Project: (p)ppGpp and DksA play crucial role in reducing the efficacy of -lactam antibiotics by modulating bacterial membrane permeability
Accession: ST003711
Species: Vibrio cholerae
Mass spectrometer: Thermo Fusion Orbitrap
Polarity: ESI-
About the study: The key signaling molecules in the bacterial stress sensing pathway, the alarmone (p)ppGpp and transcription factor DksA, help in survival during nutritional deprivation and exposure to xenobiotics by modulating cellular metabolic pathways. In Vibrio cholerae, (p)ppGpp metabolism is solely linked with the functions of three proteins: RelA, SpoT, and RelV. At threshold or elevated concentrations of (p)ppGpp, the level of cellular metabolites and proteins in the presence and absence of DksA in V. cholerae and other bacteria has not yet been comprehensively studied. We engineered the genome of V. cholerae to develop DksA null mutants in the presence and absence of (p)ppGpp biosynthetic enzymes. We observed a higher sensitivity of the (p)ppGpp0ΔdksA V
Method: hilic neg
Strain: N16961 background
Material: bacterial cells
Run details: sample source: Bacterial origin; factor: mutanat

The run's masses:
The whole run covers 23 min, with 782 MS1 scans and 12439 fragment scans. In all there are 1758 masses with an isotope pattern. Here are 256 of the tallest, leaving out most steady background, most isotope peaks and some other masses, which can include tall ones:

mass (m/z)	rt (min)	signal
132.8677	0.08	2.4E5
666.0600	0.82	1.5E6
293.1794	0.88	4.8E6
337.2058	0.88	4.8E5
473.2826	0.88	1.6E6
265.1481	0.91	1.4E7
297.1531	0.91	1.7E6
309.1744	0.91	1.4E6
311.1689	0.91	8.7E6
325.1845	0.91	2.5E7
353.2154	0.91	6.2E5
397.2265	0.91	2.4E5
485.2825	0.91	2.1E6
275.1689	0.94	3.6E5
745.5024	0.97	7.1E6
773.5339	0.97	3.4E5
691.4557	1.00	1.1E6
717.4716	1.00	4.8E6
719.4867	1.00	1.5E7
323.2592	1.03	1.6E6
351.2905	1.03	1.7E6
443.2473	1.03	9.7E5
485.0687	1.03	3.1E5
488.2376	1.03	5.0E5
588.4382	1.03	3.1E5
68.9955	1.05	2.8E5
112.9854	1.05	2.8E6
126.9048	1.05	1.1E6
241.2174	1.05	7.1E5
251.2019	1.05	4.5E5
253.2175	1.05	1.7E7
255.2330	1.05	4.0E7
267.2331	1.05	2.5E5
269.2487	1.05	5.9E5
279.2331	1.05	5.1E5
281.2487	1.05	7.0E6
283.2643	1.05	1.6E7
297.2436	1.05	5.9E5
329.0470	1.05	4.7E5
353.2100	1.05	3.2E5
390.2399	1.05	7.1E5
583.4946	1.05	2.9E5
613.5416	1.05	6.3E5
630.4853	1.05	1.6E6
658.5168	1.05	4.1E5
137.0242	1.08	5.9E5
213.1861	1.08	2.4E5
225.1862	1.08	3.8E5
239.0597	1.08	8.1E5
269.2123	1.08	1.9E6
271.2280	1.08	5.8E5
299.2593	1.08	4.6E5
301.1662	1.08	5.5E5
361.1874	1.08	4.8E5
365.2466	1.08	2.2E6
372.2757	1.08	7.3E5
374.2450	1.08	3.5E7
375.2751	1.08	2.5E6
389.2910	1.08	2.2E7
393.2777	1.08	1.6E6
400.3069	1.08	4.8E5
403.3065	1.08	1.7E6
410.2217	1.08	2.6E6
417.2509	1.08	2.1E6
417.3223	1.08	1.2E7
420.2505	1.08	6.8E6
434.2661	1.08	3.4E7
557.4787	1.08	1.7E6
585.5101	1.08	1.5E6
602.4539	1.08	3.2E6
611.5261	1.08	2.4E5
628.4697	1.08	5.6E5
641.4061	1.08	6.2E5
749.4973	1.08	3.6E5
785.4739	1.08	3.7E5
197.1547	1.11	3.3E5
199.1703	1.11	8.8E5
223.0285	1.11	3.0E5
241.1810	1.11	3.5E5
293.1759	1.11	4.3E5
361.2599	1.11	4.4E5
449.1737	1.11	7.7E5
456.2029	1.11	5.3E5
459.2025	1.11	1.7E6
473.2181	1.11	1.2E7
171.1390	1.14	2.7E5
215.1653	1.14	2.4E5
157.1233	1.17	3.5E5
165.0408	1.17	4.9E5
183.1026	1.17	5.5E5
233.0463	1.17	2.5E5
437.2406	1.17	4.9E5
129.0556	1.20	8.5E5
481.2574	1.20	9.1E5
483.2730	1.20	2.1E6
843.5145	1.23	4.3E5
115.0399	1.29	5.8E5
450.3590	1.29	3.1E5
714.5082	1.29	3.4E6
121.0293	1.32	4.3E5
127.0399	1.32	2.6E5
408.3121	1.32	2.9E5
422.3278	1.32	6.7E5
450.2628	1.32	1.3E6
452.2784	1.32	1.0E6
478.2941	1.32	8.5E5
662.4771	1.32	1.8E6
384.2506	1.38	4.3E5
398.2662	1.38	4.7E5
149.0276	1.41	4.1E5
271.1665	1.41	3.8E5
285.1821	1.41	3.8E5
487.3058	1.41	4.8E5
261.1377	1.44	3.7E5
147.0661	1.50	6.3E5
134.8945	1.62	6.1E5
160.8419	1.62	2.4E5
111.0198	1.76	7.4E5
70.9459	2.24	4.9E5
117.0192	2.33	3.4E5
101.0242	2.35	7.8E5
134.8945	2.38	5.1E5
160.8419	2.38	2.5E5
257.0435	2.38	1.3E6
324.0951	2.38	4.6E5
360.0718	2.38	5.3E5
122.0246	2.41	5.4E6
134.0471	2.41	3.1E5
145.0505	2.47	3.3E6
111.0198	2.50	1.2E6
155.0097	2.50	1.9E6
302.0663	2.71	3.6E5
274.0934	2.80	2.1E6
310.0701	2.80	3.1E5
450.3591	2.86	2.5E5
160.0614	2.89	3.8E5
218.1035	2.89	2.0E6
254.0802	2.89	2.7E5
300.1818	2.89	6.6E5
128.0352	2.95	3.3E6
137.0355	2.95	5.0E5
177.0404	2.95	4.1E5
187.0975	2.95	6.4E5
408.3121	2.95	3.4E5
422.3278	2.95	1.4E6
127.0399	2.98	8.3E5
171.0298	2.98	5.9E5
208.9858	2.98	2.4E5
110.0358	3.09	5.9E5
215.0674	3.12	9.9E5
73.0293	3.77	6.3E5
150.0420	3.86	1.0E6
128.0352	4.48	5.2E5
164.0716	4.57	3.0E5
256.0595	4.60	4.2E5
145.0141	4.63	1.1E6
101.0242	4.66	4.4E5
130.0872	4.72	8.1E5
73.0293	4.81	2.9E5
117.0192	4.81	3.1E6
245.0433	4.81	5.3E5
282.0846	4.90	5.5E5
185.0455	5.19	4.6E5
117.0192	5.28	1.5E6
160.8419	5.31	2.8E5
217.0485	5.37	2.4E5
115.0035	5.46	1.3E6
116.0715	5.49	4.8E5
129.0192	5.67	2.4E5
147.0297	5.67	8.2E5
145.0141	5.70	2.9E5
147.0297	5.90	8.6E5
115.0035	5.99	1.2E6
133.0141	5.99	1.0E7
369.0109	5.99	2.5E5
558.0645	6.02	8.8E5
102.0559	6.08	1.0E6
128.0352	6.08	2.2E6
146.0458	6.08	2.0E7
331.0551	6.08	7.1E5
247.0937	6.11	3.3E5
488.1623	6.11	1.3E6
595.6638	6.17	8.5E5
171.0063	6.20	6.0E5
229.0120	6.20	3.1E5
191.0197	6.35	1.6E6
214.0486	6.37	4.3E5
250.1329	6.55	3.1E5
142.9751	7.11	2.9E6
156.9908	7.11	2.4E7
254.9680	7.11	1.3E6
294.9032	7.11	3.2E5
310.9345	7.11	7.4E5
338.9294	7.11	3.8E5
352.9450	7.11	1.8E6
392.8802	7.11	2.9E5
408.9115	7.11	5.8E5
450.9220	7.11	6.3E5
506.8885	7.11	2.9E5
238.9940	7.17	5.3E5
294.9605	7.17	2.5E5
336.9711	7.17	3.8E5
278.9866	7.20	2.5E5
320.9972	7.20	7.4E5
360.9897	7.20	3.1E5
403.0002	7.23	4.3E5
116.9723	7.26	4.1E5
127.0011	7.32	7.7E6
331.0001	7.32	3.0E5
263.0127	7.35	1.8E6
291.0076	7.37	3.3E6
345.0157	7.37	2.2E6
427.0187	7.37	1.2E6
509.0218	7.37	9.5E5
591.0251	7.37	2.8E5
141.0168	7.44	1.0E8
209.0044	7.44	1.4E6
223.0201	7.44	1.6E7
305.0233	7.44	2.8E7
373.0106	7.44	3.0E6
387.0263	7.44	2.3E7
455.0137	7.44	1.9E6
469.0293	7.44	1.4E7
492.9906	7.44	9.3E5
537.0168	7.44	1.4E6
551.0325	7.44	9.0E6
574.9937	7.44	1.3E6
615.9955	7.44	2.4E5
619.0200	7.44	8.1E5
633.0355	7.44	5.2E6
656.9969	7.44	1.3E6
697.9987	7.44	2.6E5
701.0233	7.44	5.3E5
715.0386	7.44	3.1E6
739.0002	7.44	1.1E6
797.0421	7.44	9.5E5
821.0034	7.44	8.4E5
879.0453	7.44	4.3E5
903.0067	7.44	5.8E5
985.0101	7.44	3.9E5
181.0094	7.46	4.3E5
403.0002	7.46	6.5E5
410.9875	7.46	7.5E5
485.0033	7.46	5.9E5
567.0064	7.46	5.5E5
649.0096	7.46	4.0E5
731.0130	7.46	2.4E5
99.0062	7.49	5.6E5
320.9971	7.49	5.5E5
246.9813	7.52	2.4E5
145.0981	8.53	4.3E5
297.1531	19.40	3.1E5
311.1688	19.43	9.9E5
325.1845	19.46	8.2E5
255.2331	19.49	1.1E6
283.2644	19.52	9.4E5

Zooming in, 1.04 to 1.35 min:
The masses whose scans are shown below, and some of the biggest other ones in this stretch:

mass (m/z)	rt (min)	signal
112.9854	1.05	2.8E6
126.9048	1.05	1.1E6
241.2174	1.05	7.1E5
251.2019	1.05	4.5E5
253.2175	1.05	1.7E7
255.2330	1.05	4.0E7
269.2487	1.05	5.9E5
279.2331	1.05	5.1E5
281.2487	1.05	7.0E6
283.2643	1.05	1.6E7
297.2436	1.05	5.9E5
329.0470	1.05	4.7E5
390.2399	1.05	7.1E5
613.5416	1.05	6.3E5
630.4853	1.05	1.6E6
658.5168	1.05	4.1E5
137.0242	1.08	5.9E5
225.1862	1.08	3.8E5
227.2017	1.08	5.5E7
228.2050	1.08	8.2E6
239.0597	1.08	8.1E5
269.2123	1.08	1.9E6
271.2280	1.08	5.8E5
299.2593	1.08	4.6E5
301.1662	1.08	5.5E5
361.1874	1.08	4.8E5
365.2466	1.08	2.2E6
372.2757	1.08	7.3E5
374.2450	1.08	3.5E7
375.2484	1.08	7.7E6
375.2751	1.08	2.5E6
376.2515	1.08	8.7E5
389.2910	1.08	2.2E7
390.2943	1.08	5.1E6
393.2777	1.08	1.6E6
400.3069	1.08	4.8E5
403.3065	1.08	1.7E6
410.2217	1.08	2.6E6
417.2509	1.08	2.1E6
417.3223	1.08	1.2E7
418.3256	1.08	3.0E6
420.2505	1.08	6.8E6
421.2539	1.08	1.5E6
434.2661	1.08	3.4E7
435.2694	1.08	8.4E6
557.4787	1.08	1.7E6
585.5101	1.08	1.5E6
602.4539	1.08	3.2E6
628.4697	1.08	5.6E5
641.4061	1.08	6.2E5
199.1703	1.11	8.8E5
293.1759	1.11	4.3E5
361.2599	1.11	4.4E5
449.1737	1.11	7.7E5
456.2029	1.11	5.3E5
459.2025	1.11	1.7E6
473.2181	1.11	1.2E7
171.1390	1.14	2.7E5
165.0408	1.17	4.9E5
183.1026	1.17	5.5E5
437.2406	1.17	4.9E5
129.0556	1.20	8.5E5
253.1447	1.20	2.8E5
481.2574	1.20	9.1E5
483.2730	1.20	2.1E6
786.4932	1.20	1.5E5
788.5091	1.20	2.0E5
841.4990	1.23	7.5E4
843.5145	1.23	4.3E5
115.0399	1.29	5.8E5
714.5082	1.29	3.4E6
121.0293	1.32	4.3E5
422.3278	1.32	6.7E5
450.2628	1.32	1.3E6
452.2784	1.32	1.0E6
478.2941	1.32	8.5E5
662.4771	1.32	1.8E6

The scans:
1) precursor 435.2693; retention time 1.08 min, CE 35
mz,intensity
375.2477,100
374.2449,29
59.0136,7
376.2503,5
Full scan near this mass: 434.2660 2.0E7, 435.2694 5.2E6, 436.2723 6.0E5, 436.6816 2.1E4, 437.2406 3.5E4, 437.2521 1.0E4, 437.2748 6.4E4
Ion formula probably C23H36N3O5-. What was isolated is the M+1 isotope of that ion.

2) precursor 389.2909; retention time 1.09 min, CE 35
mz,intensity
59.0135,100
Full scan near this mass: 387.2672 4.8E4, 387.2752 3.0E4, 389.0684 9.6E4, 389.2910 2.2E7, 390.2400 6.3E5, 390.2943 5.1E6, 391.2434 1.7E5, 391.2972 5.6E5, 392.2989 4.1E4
Ion formula C21H41O6-; adduct and structure open. This scan alone may not settle the call.
Annotated peaks: 59.0135 C2H3O2-

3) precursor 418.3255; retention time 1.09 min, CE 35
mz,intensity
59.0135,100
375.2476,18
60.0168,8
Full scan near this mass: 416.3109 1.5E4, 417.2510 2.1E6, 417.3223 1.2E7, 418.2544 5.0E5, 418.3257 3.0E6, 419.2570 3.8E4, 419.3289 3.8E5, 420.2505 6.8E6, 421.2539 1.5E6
Ion formula C23H45O6-; adduct and structure open. What was isolated is the M+1 isotope of that ion.

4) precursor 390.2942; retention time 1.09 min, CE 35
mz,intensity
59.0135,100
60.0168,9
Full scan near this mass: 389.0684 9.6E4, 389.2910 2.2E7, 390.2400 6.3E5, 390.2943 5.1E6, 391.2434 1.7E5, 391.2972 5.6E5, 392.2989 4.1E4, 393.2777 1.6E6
Ion formula C21H41O6-; adduct and structure open. What was isolated is the M+1 isotope of that ion.

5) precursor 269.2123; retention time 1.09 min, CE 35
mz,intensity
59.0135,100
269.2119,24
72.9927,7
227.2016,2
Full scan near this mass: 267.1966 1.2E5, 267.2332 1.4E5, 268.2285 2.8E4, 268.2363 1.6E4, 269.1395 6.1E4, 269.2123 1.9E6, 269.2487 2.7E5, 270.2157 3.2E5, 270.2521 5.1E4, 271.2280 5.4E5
Likely formula C16H30O3 ([M-H]-, ion C16H29O3-).
Annotated peaks: 59.0135 C2H3O2-; 72.9927 C2HO3-; 269.2119 precursor

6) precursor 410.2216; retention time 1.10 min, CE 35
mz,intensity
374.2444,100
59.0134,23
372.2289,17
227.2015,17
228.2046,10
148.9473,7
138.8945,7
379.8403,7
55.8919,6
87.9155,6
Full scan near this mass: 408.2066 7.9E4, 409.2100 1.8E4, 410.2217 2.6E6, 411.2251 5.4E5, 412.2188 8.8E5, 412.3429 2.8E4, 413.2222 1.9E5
[M+Cl]- of C21H33N3O3; best candidate, uncertain: CC(C)(C)C(=O)Nc1cc(NC(=O)C(C)(C)C)cc(NC(=O)C(C)(C)C)c1. Class: Benzene and substituted derivatives. Another ion of the same compound would help confirm this.
Annotated peaks: 59.0134 C2H3O2-; 227.2015 C14H27O2-; 374.2444 C21H32N3O3-

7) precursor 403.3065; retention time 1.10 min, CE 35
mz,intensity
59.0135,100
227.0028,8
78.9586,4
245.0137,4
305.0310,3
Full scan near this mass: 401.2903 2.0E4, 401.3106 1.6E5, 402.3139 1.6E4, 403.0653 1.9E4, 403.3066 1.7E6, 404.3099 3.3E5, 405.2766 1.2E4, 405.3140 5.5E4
Ion formula probably C22H43O6-. This scan alone may not settle the call.
Annotated peaks: 59.0135 C2H3O2-

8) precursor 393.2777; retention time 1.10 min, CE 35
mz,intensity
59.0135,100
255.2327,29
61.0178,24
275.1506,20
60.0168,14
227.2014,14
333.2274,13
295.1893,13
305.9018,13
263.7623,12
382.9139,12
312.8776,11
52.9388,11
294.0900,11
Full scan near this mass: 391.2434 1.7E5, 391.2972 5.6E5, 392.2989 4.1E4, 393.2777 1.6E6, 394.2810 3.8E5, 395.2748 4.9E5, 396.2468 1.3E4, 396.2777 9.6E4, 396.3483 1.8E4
Tentative formulas, best first: C20H42O5P-, score 0.29; C21H42ClO4-, score 0.25. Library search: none.

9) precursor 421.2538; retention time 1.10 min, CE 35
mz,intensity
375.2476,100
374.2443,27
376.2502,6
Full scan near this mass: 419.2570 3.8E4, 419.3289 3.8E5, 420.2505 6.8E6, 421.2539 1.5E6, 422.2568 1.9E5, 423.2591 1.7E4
Ion formula probably C22H34N3O5-. What was isolated is the M+1 isotope of that ion.

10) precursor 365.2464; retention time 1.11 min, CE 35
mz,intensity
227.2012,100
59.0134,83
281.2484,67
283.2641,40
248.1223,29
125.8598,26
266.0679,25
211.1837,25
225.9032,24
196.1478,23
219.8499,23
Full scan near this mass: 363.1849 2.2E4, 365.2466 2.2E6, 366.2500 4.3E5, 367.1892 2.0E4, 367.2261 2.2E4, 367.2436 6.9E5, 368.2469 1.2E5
Appears at about the same time as scan 2, and the two masses fit one molecule, C19H38O4, as [M+CH3COO]- there and [M+Cl]- here. Going by this scan only: Tentative formulas, best first: C18H38O5P-, score 0.71; C19H38ClO4-, score 0.28. The first would be C18H39O5P as [M-H]-. Under C18H38O5P-: assigned ions: 283.2641 C18H35O2-, 281.2484 C18H33O2-, 227.2012 C14H27O2-, 59.0134 C2H3O2-. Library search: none.

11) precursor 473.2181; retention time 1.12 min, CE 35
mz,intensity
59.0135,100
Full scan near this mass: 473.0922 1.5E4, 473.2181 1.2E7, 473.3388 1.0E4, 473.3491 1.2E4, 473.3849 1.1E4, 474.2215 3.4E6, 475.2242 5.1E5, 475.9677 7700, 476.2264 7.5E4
Ion formula probably C26H33O8-. This scan alone may not settle the call.
Annotated peaks: 59.0135 C2H3O2-

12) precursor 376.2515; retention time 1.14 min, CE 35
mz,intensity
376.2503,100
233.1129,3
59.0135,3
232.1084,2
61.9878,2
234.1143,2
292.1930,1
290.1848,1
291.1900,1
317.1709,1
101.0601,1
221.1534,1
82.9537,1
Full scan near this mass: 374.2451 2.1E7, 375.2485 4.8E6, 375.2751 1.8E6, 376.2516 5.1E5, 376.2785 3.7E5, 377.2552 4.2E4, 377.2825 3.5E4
Formula: undetermined. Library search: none.

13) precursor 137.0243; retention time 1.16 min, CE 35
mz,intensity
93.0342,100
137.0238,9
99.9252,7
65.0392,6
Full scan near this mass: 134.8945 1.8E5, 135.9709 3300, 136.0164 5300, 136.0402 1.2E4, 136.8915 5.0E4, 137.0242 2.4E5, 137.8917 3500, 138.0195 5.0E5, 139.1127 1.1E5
Likely formula C7H6O3 ([M-H]-, ion C7H5O3-). Class: Benzene and substituted derivatives.
Annotated peaks: 65.0392 C5H5-; 93.0342 C6H5O-; 137.0238 precursor

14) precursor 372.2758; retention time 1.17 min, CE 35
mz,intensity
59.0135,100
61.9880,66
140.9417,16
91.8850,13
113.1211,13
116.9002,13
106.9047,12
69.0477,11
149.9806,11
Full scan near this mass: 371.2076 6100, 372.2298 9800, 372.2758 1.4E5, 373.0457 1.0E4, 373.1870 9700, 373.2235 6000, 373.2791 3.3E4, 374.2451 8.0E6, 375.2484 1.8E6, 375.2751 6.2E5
Ion formula probably C20H38NO5-.
Annotated peaks: 59.0135 C2H3O2-

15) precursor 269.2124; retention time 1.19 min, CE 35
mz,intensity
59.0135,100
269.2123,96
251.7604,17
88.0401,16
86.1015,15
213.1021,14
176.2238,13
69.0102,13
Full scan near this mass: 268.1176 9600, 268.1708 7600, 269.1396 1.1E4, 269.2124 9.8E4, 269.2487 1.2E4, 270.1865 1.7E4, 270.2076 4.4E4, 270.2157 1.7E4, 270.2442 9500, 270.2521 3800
Ion formula probably C16H29O3-.
Annotated peaks: 59.0135 C2H3O2-; 269.2123 precursor

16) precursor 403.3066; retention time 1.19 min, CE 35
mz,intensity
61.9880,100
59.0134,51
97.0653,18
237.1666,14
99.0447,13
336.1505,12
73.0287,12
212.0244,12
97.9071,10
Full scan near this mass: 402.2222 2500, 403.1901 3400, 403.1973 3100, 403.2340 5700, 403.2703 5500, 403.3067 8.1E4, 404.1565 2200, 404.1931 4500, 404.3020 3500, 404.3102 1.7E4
Ion formula probably C22H43O6-. Some main peaks are unassigned, so the spectrum may be mixed.

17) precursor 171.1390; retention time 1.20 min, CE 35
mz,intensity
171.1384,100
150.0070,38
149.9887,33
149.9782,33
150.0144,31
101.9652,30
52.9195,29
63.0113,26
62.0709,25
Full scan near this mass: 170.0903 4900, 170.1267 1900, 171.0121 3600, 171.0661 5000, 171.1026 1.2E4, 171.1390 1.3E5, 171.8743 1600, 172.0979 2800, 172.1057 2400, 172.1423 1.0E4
Ion formula probably C10H19O2-. Some main peaks are unassigned, so the spectrum may be mixed.

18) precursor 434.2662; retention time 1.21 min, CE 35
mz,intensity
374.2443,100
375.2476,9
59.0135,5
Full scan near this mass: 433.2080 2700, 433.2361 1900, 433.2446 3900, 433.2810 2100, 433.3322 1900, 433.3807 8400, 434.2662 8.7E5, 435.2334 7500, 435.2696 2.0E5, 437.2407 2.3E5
Likely formula C21H33N3O3 ([M+CH3COO]-, ion C23H36N3O5-). Class: Benzene and substituted derivatives.
Candidates for C21H33N3O3 [M+CH3COO]-, with the chance of each: CC(C)(C)C(=O)Nc1cc(NC(=O)C(C)(C)C)cc(NC(=O)C(C)(C)C)c1, p=31%; N-[3,5-bis(3-methylbutanoylamino)phenyl]-3-methylbutanamide, CC(C)CC(=O)Nc1cc(NC(=O)CC(C)C)cc(NC(=O)CC(C)C)c1, p=4%; none of these, p=65%
Annotated peaks: 59.0135 C2H3O2-; 374.2443 C21H32N3O3-

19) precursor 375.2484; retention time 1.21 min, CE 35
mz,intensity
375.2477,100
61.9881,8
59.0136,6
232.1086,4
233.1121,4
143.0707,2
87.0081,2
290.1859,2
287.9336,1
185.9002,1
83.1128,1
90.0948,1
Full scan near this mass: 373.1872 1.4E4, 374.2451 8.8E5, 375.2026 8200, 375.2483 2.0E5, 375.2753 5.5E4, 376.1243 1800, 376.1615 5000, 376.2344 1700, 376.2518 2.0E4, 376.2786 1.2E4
Ion formula probably C21H32N3O3-. What was isolated is the M+1 isotope of that ion.

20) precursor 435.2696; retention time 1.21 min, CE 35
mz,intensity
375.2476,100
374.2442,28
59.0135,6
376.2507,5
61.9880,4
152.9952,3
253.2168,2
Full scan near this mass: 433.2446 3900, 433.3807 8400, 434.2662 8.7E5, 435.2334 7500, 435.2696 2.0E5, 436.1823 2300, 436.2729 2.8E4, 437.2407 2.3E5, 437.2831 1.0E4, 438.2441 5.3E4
Ion formula probably C23H36N3O5-. What was isolated is the M+1 isotope of that ion.

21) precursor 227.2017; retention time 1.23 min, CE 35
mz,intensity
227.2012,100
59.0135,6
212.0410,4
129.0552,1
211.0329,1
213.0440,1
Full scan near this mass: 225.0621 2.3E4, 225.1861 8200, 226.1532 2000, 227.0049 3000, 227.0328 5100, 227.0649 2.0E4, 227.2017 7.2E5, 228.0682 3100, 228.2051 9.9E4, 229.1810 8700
Likely formula C14H28O2 ([M-H]-, ion C14H27O2-).

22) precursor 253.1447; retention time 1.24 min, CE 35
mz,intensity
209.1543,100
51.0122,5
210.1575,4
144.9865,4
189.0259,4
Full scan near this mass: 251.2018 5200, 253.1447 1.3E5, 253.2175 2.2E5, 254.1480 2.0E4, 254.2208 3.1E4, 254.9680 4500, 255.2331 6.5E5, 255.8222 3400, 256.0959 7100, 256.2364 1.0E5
Likely formula C14H22O4 ([M-H]-, ion C14H21O4-). This scan alone may not settle the call. The spectrum may be mixed.
Candidates for C14H22O4 [M-H]-, with the chance of each: C=C1C(=O)OC(CCCCCCCC)C1C(=O)O, p=29%; 4-methyl-2-octyl-5-oxo-2H-furan-3-carboxylic acid, CCCCCCCCC1OC(=O)C(C)=C1C(=O)O, p=6%; none of these, p=65%
Annotated peaks: 209.1543 C13H21O2-

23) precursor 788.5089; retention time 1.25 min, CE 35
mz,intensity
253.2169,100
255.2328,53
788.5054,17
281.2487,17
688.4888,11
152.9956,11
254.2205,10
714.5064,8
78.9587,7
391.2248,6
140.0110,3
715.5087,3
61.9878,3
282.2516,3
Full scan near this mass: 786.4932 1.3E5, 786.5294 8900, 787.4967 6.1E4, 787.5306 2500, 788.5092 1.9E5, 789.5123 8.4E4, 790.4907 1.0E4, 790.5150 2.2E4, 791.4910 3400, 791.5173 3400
Likely formula C41H76NO11P ([M-H]-, ion C41H75NO11P-). Class: Glycerophospholipids.
Annotated peaks: 78.9587 O3P-; 152.9956 C3H6O5P-; 253.2169 C16H29O2-; 255.2328 C16H31O2-; 281.2487 C18H33O2-; 391.2248 C19H36O6P-; 688.4888 C37H71NO8P-; 714.5064 C39H73NO8P-; 788.5054 precursor

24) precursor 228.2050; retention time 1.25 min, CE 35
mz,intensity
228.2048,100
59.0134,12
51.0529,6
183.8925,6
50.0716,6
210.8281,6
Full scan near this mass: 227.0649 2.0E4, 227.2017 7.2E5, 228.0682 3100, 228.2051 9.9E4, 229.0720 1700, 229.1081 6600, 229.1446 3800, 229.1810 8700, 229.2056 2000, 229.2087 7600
Ion formula C14H27O2-; adduct and structure open. What was isolated is the M+1 isotope of that ion.

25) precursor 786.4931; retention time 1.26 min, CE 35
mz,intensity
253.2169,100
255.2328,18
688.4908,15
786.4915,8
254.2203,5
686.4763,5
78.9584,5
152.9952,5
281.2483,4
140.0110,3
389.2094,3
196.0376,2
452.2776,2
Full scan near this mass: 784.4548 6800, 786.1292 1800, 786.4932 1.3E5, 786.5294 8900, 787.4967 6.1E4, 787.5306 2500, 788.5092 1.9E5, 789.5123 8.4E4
Likely formula C41H74NO11P ([M-H]-, ion C41H73NO11P-). Class: Glycerophospholipids.
Annotated peaks: 78.9584 O3P-; 152.9952 C3H6O5P-; 253.2169 C16H29O2-; 255.2328 C16H31O2-; 281.2483 C18H33O2-; 686.4763 C37H69NO8P-; 688.4908 C37H71NO8P-; 786.4915 precursor

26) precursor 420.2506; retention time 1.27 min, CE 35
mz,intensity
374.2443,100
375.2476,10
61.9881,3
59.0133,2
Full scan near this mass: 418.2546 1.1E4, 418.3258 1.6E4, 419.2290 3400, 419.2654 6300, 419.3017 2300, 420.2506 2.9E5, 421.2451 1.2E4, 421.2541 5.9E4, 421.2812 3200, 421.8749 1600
Appears at about the same time as scan 6, and together they fit one molecule, C21H33N3O3, as [M+Cl]- there and [M+HCOO]- here. The ion is then C22H34N3O5-.
Annotated peaks: 374.2443 C21H32N3O3-

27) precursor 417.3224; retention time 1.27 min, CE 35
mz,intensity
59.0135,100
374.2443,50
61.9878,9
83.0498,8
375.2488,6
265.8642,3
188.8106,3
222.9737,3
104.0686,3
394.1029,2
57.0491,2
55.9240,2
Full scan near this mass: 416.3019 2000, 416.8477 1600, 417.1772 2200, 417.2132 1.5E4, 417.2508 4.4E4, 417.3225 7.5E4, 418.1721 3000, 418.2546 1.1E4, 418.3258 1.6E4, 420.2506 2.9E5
Ion formula C23H45O6-; adduct and structure open. This scan alone may not settle the call.
Annotated peaks: 59.0135 C2H3O2-; 83.0498 C5H7O-

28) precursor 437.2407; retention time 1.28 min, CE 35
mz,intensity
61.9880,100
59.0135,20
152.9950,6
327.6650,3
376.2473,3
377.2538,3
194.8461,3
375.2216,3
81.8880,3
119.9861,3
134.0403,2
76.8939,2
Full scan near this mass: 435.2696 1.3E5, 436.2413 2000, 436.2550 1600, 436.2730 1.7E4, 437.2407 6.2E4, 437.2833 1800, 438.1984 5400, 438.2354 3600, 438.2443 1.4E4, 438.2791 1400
Tentative formulas, best first: C21H33N4O6-, score 0.45. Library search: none.

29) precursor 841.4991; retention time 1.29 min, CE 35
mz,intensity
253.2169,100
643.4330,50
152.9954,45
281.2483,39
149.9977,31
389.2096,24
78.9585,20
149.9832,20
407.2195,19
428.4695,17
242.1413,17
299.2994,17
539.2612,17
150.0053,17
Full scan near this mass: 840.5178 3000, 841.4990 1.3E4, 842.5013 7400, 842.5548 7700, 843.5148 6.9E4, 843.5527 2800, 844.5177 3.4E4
Ion formula probably C41H79O13P2-.
Candidates for C41H80O13P2 [M-H]-, with the chance of each: CCCCCCC=CCCCCCCCC(=O)OCC(COP(=O)(O)OCC(O)COP(=O)(O)O)OC(=O)CCCCCCCCCCCCCCCCCC, p=20%; CCCCCCCCCC=CCCCCC(=O)OCC(COP(=O)(O)OCC(O)COP(=O)(O)O)OC(=O)CCCCCCCCCCCCCCCCCC, p=17%; none of these, p=63%
Annotated peaks: 78.9585 O3P-; 152.9954 C3H6O5P-; 253.2169 C16H29O2-; 281.2483 C18H33O2-; 389.2096 C19H34O6P-; 407.2195 C19H36O7P-; 643.4330 C35H64O8P-

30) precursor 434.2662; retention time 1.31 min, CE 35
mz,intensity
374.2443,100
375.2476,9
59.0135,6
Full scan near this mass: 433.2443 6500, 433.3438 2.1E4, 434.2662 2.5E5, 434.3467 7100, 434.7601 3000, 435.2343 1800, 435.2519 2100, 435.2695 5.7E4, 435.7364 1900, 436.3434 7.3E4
Likely formula C21H33N3O3 ([M+CH3COO]-, ion C23H36N3O5-). Class: Benzene and substituted derivatives.
Candidates for C21H33N3O3 [M+CH3COO]-, with the chance of each: CC(C)(C)C(=O)Nc1cc(NC(=O)C(C)(C)C)cc(NC(=O)C(C)(C)C)c1, p=31%; N-[3,5-bis(3-methylbutanoylamino)phenyl]-3-methylbutanamide, CC(C)CC(=O)Nc1cc(NC(=O)CC(C)C)cc(NC(=O)CC(C)C)c1, p=4%; none of these, p=65%
Annotated peaks: 59.0135 C2H3O2-; 374.2443 C21H32N3O3-

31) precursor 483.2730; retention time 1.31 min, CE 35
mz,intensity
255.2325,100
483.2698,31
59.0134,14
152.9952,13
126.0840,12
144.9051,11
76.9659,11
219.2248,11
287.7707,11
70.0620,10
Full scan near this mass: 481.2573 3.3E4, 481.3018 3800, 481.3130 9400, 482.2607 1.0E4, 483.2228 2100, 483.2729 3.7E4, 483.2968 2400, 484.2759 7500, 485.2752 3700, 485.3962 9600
A weak lead: LPG 16:0, C22H45O9P, [M-H]-.
Annotated peaks: 59.0134 C2H3O2-; 152.9952 C3H6O5P-; 255.2325 C16H31O2-; 483.2698 precursor

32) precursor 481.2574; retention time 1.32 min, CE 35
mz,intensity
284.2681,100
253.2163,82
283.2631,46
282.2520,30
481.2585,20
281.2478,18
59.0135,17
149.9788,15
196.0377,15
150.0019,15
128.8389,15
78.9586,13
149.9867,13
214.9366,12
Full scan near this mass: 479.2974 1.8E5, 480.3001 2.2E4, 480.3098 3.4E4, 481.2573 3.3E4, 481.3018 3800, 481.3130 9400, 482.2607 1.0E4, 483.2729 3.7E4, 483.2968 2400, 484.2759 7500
Ion formula probably C22H42O9P-. This scan alone may not settle the call.

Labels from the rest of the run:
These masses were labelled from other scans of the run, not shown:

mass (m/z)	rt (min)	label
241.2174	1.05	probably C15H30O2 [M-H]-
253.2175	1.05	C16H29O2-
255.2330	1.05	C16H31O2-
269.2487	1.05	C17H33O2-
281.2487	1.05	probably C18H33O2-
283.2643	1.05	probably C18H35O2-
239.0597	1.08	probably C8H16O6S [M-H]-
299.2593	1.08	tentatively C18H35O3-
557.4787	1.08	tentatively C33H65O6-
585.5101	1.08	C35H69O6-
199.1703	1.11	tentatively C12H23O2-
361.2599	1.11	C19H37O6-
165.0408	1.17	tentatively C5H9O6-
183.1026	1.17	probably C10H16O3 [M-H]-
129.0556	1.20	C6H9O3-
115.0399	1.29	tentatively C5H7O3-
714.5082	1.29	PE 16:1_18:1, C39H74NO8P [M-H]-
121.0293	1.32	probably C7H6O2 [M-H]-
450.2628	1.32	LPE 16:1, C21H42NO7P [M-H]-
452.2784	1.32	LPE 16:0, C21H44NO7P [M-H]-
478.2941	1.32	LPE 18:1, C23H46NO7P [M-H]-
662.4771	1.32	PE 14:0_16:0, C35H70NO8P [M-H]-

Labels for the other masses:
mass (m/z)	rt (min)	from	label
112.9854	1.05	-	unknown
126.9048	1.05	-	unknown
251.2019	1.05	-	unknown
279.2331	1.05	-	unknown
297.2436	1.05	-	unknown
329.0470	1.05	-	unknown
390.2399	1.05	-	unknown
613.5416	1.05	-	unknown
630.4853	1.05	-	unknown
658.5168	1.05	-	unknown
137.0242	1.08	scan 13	probably C7H6O3 [M-H]-
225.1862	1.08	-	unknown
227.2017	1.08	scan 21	probably C14H28O2 [M-H]-
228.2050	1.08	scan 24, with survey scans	probably an isotope peak of 227.2017
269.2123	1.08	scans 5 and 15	probably C16H30O3 [M-H]-
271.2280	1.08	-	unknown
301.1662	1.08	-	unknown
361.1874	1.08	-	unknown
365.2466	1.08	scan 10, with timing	probably [M+Cl]- of the molecule that gives 389.2910 (C19H38O4)
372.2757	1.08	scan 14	tentatively C20H38NO5-
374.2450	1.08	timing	probably [M-H]- of the molecule that gives 410.2217 (C21H33N3O3), usually a lab contaminant
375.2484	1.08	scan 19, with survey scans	probably an isotope peak of 374.2450
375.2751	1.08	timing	probably [M+HCOO]- of the molecule that gives 389.2910 (C19H38O4)
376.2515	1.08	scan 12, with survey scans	probably an isotope peak of 374.2450
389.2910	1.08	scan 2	probably C21H41O6-, which with 375.2751 and 365.2466 fits [M+CH3COO]- of C19H38O4
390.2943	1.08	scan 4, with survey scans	probably an isotope peak of 389.2910
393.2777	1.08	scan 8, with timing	probably [M+Cl]- of the molecule that gives 417.3223 (C21H42O4)
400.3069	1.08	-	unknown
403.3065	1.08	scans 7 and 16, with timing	probably [M+HCOO]- of the molecule that gives 417.3223 (C21H42O4)
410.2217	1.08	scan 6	tentatively CC(C)(C)C(=O)Nc1cc(NC(=O)C(C)(C)C)cc(NC(=O)C(C)(C)C)c1, C21H33N3O3 [M+Cl]-, usually a lab contaminant
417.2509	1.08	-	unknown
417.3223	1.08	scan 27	probably C23H45O6-, which with 403.3065 and 393.2777 fits [M+CH3COO]- of C21H42O4
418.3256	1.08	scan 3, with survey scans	probably an isotope peak of 417.3223
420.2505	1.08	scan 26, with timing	probably [M+HCOO]- of the molecule that gives 410.2217 (C21H33N3O3), usually a lab contaminant
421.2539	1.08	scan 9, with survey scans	probably an isotope peak of 420.2505
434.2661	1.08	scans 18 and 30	probably C21H33N3O3 [M+CH3COO]-
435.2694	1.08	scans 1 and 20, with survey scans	probably an isotope peak of 434.2661
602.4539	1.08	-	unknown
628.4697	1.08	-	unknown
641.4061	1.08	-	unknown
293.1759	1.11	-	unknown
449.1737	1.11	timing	probably [M+Cl]- of the molecule that gives 473.2181 (tentatively C24H30O6)
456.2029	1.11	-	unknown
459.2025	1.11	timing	probably [M+HCOO]- of the molecule that gives 473.2181 (tentatively C24H30O6)
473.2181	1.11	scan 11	tentatively C26H33O8-, which with 459.2025 and 449.1737 fits [M+CH3COO]- of C24H30O6
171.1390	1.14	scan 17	tentatively C10H19O2- (the spectrum may be mixed)
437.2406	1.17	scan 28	unknown
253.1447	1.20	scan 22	probably C14H22O4 [M-H]- (the spectrum may be mixed)
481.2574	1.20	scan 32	tentatively C22H42O9P-
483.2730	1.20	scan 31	tentatively LPG 16:0, C22H45O9P [M-H]-
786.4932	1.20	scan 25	probably C41H74NO11P [M-H]-
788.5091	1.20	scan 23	probably C41H76NO11P [M-H]-
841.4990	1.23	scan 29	tentatively C41H79O13P2-
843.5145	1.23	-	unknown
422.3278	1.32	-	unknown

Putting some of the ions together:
- At 1.08 min, 3 masses probably come from one molecule, tentatively CC(C)(C)C(=O)Nc1cc(NC(=O)C(C)(C)C)cc(NC(=O)C(C)(C)C)c1 (C21H33N3O3), usually a lab contaminant: 410.2217 [M+Cl]-, 374.2450 [M-H]- and 420.2505 [M+HCOO]-.
- At 1.08 min, 3 masses probably come from one molecule, C19H38O4: 389.2910 [M+CH3COO]-, 375.2751 [M+HCOO]- and 365.2466 [M+Cl]-.
- At 1.08 min, 3 masses probably come from one molecule, C21H42O4: 417.3223 [M+CH3COO]-, 403.3065 [M+HCOO]- and 393.2777 [M+Cl]-.
- At 1.11 min, 3 masses probably come from one molecule, C24H30O6: 473.2181 [M+CH3COO]-, 459.2025 [M+HCOO]- and 449.1737 [M+Cl]-.